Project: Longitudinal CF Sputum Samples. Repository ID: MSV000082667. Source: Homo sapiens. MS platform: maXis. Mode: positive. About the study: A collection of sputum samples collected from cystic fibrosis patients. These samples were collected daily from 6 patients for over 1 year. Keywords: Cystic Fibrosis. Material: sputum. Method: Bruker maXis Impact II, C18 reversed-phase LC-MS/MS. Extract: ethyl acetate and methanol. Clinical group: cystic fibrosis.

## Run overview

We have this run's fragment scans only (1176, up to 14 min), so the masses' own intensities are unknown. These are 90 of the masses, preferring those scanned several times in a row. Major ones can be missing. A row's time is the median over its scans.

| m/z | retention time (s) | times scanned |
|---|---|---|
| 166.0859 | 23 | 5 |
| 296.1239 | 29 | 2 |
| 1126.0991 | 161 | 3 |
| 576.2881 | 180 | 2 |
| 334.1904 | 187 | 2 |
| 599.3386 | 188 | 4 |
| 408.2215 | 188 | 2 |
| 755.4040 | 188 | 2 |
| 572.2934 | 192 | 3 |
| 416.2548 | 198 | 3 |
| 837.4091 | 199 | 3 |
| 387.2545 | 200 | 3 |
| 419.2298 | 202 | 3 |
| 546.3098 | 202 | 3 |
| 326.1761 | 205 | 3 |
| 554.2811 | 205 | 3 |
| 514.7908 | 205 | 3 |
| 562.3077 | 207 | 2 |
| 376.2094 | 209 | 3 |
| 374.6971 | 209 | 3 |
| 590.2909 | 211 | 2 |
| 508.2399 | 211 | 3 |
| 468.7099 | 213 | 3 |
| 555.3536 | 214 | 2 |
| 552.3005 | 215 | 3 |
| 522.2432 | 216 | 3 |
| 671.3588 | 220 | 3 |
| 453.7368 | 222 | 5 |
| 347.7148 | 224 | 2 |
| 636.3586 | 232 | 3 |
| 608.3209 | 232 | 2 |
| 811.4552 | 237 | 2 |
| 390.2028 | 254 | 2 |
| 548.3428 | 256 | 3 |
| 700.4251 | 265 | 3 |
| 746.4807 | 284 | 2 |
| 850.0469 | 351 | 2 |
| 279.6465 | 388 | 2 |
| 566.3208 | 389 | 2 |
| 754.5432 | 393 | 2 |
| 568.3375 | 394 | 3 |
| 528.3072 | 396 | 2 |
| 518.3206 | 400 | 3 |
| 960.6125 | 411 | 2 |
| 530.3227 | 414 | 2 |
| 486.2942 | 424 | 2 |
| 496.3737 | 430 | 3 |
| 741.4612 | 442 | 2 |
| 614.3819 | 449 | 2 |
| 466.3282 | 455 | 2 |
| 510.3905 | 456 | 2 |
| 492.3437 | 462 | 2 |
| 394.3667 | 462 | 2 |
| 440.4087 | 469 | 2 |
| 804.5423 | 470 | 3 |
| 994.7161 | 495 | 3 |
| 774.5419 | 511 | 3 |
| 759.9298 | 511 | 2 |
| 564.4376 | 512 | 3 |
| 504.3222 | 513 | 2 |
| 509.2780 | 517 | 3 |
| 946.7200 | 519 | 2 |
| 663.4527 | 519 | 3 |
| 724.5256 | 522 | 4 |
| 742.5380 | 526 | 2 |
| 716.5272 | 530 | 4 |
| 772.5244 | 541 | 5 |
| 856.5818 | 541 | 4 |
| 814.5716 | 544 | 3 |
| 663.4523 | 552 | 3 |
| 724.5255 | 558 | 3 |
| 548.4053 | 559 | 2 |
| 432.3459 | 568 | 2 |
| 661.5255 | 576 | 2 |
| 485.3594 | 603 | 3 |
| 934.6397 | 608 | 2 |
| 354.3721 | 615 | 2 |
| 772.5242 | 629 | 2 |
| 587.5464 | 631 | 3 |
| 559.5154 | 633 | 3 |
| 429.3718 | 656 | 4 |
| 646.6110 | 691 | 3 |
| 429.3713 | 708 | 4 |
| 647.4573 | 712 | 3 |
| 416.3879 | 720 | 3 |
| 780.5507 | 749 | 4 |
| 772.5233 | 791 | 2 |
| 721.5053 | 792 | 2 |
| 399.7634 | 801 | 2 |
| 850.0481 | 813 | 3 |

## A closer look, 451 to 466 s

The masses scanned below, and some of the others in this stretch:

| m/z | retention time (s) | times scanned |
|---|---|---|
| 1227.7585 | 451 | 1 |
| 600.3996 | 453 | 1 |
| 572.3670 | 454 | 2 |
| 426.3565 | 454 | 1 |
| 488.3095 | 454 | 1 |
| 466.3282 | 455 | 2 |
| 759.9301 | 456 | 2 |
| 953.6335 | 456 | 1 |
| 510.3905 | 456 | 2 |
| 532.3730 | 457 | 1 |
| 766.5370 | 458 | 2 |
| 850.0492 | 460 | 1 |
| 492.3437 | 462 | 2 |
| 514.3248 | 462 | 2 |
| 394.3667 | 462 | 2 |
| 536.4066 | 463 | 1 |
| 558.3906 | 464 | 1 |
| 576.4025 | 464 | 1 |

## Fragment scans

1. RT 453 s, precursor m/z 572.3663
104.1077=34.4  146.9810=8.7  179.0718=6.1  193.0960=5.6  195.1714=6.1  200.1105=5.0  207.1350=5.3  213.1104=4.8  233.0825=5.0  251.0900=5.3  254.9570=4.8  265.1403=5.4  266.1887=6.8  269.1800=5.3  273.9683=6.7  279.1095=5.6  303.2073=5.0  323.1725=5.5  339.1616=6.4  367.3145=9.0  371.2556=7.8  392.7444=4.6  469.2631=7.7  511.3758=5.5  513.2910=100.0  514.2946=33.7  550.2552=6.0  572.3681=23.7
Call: Ion formula C28H56NNaO7P+; adduct and structure open.

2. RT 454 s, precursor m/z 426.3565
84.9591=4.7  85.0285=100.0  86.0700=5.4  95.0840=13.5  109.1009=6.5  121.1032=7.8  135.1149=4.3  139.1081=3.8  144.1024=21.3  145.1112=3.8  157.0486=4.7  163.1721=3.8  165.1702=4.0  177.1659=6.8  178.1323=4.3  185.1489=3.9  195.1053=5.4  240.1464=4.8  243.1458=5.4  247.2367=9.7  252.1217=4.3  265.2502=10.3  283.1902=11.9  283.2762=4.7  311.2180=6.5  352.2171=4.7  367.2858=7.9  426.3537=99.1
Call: Low-mass fragments fit 109.1009 C8H13+, 85.0285 C4H5O2+. Tentative formulas, best first: C25H48NO4+, score 0.27. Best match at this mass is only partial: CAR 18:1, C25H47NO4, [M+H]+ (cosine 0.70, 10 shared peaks).

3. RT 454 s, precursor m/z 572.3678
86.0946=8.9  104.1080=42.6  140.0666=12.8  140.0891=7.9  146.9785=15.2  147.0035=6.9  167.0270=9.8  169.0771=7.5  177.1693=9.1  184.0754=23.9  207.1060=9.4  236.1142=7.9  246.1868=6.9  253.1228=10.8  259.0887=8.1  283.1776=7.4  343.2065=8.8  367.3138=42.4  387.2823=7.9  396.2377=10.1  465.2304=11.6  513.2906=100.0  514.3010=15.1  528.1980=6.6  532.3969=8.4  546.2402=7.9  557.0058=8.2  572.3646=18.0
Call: Ion formula C28H56NNaO7P+; adduct and structure open.

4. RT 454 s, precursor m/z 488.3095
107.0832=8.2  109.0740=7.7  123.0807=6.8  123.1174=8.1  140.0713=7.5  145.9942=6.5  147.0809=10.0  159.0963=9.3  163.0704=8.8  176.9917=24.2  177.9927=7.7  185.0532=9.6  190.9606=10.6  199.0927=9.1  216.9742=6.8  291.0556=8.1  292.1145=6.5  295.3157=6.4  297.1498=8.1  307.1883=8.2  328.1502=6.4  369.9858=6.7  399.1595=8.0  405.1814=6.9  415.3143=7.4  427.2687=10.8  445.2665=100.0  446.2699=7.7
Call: Likely the lipid LPE O-18:1 (C23H48NO6P, [M+Na]+). (p = 0.75).
Assigned peaks: 123.0807: C8H11O+; 123.1174: C9H15+; 147.0809: C10H11O+; 176.9917: C3H7NaO5P+; 445.2665: C21H43NaO6P+ loss of C2H5N

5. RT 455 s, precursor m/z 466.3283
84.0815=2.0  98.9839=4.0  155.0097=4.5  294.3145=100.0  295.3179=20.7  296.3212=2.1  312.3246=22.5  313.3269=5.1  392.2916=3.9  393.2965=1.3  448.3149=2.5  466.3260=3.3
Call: Elutes with scan 4, and the two masses fit one molecule, C23H48NO6P, as [M+Na]+ there and [M+H]+ here. So this ion is probably C23H49NO6P+.
Chance of each structure for C23H48NO6P [M+H]+: CCCCCCCCC=CCCCCCCCCNCCOP(=O)(O)OCC(O)CO (in silico), p=0.09; something else, p=0.91
Assigned peaks: 155.0097: C3H8O5P+; 294.3145: C20H40N+ loss of C3H9O6P; 312.3246: C20H42NO+ loss of C3H7O5P; 466.3260: C23H49NO6P+ (precursor)

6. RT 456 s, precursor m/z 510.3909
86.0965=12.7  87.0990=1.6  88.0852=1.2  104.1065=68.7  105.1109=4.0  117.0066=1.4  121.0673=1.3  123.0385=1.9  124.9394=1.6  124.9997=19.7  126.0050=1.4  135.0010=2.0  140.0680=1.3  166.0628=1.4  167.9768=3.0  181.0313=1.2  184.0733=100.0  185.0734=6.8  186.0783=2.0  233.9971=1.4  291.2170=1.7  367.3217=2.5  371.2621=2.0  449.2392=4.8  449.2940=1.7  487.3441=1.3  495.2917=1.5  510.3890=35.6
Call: Likely the lipid LPC O-18:0 (C26H56NO6P, [M+H]+). (p = 0.76).
Assigned peaks: 86.0965: C5H12N+; 104.1065: C5H14NO+; 124.9997: C2H6O4P+; 184.0733: C5H15NO4P+; 510.3890: C26H57NO6P+ (precursor)

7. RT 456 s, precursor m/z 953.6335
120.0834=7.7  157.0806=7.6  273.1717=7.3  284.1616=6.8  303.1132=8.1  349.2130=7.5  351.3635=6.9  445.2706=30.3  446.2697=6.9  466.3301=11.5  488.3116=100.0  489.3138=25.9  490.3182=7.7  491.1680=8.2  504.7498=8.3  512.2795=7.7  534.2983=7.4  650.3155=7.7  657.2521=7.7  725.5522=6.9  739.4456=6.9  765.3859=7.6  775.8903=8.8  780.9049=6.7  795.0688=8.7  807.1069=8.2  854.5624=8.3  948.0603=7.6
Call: Elutes with scan 4, and the two masses fit one molecule, C23H48NO6P, as [M+Na]+ there and [2M+Na]+ here. Without that clue: Best ion formula, uncertain: C53H91N2NaO9P+. This ion alone may not settle the call. (p = 0.72).
Assigned peaks: 466.3301: C30H44NO3+; 534.2983: C29H45NO6P+; 854.5624: C48H82NNaO8P+ loss of C5H9NO

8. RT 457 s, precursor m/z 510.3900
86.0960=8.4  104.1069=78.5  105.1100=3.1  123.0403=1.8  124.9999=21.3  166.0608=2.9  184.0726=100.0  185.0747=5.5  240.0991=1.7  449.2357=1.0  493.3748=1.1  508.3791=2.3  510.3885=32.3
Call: Likely the lipid LPC O-18:0 (C26H56NO6P, [M+H]+). (p = 0.77).
Assigned peaks: 86.0960: C5H12N+; 104.1069: C5H14NO+; 124.9999: C2H6O4P+; 184.0726: C5H15NO4P+; 510.3885: C26H57NO6P+ (precursor)

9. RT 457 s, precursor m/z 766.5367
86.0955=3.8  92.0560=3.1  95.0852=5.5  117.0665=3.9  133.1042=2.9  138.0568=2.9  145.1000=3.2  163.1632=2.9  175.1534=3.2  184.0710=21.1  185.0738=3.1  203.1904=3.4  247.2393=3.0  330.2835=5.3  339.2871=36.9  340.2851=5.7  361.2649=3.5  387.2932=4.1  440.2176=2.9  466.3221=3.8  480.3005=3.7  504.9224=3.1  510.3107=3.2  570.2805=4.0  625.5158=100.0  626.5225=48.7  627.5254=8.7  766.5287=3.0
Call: Ion formula C43H77NO8P+; adduct and structure open.

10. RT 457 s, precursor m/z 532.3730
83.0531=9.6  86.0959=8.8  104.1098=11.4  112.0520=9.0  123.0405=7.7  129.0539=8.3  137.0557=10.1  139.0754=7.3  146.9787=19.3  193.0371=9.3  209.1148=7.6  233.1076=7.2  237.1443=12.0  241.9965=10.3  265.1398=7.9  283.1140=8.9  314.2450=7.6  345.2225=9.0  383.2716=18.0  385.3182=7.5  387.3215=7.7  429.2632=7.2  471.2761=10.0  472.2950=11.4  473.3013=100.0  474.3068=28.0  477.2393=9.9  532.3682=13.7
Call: Appears at about the same time as scan 6, and the two masses fit one molecule, C26H56NO6P, as [M+H]+ there and [M+Na]+ here. That would make the ion C26H56NNaO6P+.

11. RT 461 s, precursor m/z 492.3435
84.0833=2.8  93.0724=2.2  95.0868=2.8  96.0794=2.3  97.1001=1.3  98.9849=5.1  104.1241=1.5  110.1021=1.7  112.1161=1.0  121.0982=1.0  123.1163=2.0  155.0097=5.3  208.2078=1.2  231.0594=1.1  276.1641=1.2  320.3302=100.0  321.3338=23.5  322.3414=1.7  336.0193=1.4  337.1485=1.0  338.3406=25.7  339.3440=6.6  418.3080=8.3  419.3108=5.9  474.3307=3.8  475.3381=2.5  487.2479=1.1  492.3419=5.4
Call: Likely the lipid LPE O-20:2 (C25H50NO6P, [M+H]+). (p = 0.88).
Assigned peaks: 155.0097: C3H8O5P+; 320.3302: C22H42N+ loss of C3H9O6P; 338.3406: C22H44NO+ loss of C3H7O5P; 418.3080: C22H45NO4P+ loss of C3H6O2; 492.3419: C25H51NO6P+ (precursor)

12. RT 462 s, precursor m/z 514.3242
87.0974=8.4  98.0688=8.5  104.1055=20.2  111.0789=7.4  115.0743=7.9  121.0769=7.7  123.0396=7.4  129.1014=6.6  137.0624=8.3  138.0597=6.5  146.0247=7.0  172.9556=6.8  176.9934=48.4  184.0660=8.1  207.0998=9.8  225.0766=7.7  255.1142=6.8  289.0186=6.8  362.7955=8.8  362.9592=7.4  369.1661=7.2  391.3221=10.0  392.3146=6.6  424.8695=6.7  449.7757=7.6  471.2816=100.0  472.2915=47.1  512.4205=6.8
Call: Appears at about the same time as scan 11, and the two masses fit one molecule, C25H50NO6P, as [M+H]+ there and [M+Na]+ here. A weak lead: LPE O-20:2, C25H50NO6P, [M+Na]+. A better scan would help confirm this. (p = 0.54).
Assigned peaks: 115.0743: C6H11O2+; 392.3146: C24H42NO3+; 471.2816: C23H45NaO6P+ loss of C2H5N

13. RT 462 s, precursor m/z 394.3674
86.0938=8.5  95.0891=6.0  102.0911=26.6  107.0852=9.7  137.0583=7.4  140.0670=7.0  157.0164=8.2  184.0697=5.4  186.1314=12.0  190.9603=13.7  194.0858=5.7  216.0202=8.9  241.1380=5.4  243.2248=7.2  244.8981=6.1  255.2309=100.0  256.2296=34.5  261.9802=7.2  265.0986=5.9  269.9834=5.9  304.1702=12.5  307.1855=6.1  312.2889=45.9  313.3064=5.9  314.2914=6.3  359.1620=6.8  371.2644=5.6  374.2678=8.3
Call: Best ion formula, uncertain: C25H48NO2+. (p = 0.61).
Assigned peaks: 102.0911: C5H12NO+; 107.0852: C8H11+; 137.0583: C8H9O2+; 255.2309: C16H31O2+ loss of C9H17N; 312.2889: C19H38NO2+ loss of C6H10

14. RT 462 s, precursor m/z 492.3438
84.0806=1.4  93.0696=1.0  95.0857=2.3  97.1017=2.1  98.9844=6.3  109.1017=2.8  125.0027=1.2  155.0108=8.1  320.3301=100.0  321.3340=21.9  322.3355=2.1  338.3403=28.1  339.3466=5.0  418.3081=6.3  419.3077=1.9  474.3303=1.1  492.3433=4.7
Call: Likely the lipid LPE O-20:2 (C25H50NO6P, [M+H]+). (p = 0.88).
Assigned peaks: 98.9844: H4O4P+; 155.0108: C3H8O5P+; 320.3301: C22H42N+ loss of C3H9O6P; 338.3403: C22H44NO+ loss of C3H7O5P; 418.3081: C22H45NO4P+ loss of C3H6O2; 492.3433: C25H51NO6P+ (precursor)

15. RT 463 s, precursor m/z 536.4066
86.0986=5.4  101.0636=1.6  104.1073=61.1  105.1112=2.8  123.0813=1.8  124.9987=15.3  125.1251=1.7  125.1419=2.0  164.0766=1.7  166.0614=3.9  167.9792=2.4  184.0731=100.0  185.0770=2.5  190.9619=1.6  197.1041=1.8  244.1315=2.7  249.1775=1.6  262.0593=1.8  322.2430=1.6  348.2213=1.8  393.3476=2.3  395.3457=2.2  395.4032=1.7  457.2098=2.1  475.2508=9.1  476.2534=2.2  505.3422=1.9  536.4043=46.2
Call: A weak lead: LPC O-20:1, C28H58NO6P, [M+H]+. (p = 0.54).
Assigned peaks: 104.1073: C5H14NO+; 124.9987: C2H6O4P+; 184.0731: C5H15NO4P+; 536.4043: C28H59NO6P+ (precursor)

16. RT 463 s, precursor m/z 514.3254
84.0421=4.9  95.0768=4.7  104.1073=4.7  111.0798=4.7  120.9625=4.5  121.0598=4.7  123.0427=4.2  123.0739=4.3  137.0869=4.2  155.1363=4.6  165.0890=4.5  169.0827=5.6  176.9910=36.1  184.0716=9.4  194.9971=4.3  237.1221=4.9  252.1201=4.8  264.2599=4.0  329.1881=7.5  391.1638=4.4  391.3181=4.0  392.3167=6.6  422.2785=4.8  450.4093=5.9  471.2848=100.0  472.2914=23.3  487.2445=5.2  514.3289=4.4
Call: Elutes with scan 11, and together they fit one molecule, C25H50NO6P, as [M+H]+ there and [M+Na]+ here. A weak lead: LPE O-20:2, C25H50NO6P, [M+Na]+. (p = 0.58).
Assigned peaks: 84.0421: C2H7NNaO+; 104.1073: C5H14NO+; 111.0798: C7H11O+; 165.0890: C8H14NaO2+; 169.0827: C7H14NaO3+; 176.9910: C3H7NaO5P+; 391.3181: C23H44NaO3+ loss of C2H6NO3P; 422.2785: C22H42NNaO3P+ loss of C3H8O3; 471.2848: C23H45NaO6P+ loss of C2H5N; 514.3289: C25H50NNaO6P+ (precursor)

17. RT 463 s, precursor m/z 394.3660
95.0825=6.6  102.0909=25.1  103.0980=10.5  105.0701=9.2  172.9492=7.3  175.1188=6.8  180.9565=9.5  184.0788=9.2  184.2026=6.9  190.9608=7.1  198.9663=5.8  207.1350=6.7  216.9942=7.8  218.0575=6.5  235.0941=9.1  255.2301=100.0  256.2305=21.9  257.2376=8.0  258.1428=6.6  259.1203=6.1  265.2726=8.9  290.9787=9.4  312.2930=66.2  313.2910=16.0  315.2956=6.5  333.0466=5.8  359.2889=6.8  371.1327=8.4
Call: Best ion formula, uncertain: C25H48NO2+. A better scan would help confirm this.

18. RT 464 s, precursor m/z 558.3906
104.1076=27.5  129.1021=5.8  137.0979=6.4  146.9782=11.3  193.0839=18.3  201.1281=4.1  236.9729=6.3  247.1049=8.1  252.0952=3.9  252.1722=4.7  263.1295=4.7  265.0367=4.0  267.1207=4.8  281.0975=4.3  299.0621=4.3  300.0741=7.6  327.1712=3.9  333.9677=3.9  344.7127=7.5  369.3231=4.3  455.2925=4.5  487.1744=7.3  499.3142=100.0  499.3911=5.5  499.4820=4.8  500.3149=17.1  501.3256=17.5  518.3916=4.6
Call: Comes out with scan 15, and the two masses fit one molecule, C28H58NO6P, as [M+H]+ there and [M+Na]+ here. That would make the ion C28H58NNaO6P+.
Assigned peaks: 104.1076: C5H14NO+; 499.3142: C25H49NaO6P+ loss of C3H9N

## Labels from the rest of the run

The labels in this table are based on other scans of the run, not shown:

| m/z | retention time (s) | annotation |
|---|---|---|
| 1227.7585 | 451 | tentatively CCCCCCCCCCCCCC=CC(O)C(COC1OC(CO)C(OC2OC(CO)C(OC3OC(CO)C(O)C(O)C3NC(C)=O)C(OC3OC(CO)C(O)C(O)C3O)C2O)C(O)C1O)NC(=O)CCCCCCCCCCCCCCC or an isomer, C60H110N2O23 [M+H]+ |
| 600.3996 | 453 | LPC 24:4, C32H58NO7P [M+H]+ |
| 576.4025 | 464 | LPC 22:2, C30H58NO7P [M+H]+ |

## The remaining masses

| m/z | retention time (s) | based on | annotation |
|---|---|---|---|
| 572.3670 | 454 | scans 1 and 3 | probably C28H56NNaO7P+ |
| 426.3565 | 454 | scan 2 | no label |
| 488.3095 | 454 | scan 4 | likely LPE O-18:1, C23H48NO6P [M+Na]+ |
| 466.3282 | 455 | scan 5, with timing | probably [M+H]+ of the molecule that gives 488.3095 (likely LPE O-18:1) |
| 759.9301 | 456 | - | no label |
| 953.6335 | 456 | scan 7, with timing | tentatively C53H91N2NaO9P+, though it may just be [2M+Na]+ of the molecule that gives 488.3095 (likely LPE O-18:1) |
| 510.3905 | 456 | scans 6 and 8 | likely LPC O-18:0, C26H56NO6P [M+H]+ |
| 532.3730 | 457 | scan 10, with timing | probably [M+Na]+ of the molecule that gives 510.3905 (likely LPC O-18:0) |
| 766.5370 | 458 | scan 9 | probably C43H77NO8P+ |
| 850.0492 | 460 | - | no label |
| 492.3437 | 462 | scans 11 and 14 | likely LPE O-20:2, C25H50NO6P [M+H]+ |
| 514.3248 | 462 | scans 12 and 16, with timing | probably [M+Na]+ of the molecule that gives 492.3437 (likely LPE O-20:2) |
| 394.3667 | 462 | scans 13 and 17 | tentatively C25H48NO2+ |
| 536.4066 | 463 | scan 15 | tentatively LPC O-20:1, C28H58NO6P [M+H]+ |
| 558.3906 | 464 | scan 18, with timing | probably [M+Na]+ of the molecule that gives 536.4066 (tentatively LPC O-20:1) |

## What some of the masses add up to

- At 454 s, 2 masses probably come from one molecule, likely LPE O-18:1 (C23H48NO6P): 488.3095 [M+Na]+ and 466.3282 [M+H]+.
- At 456 s, 2 masses probably come from one molecule, likely LPC O-18:0 (C26H56NO6P): 510.3905 [M+H]+ and 532.3730 [M+Na]+.
- At 462 s, 2 masses probably come from one molecule, likely LPE O-20:2 (C25H50NO6P): 492.3437 [M+H]+ and 514.3248 [M+Na]+.
- At 463 s, 2 masses probably come from one molecule, tentatively LPC O-20:1 (C28H58NO6P): 536.4066 [M+H]+ and 558.3906 [M+Na]+.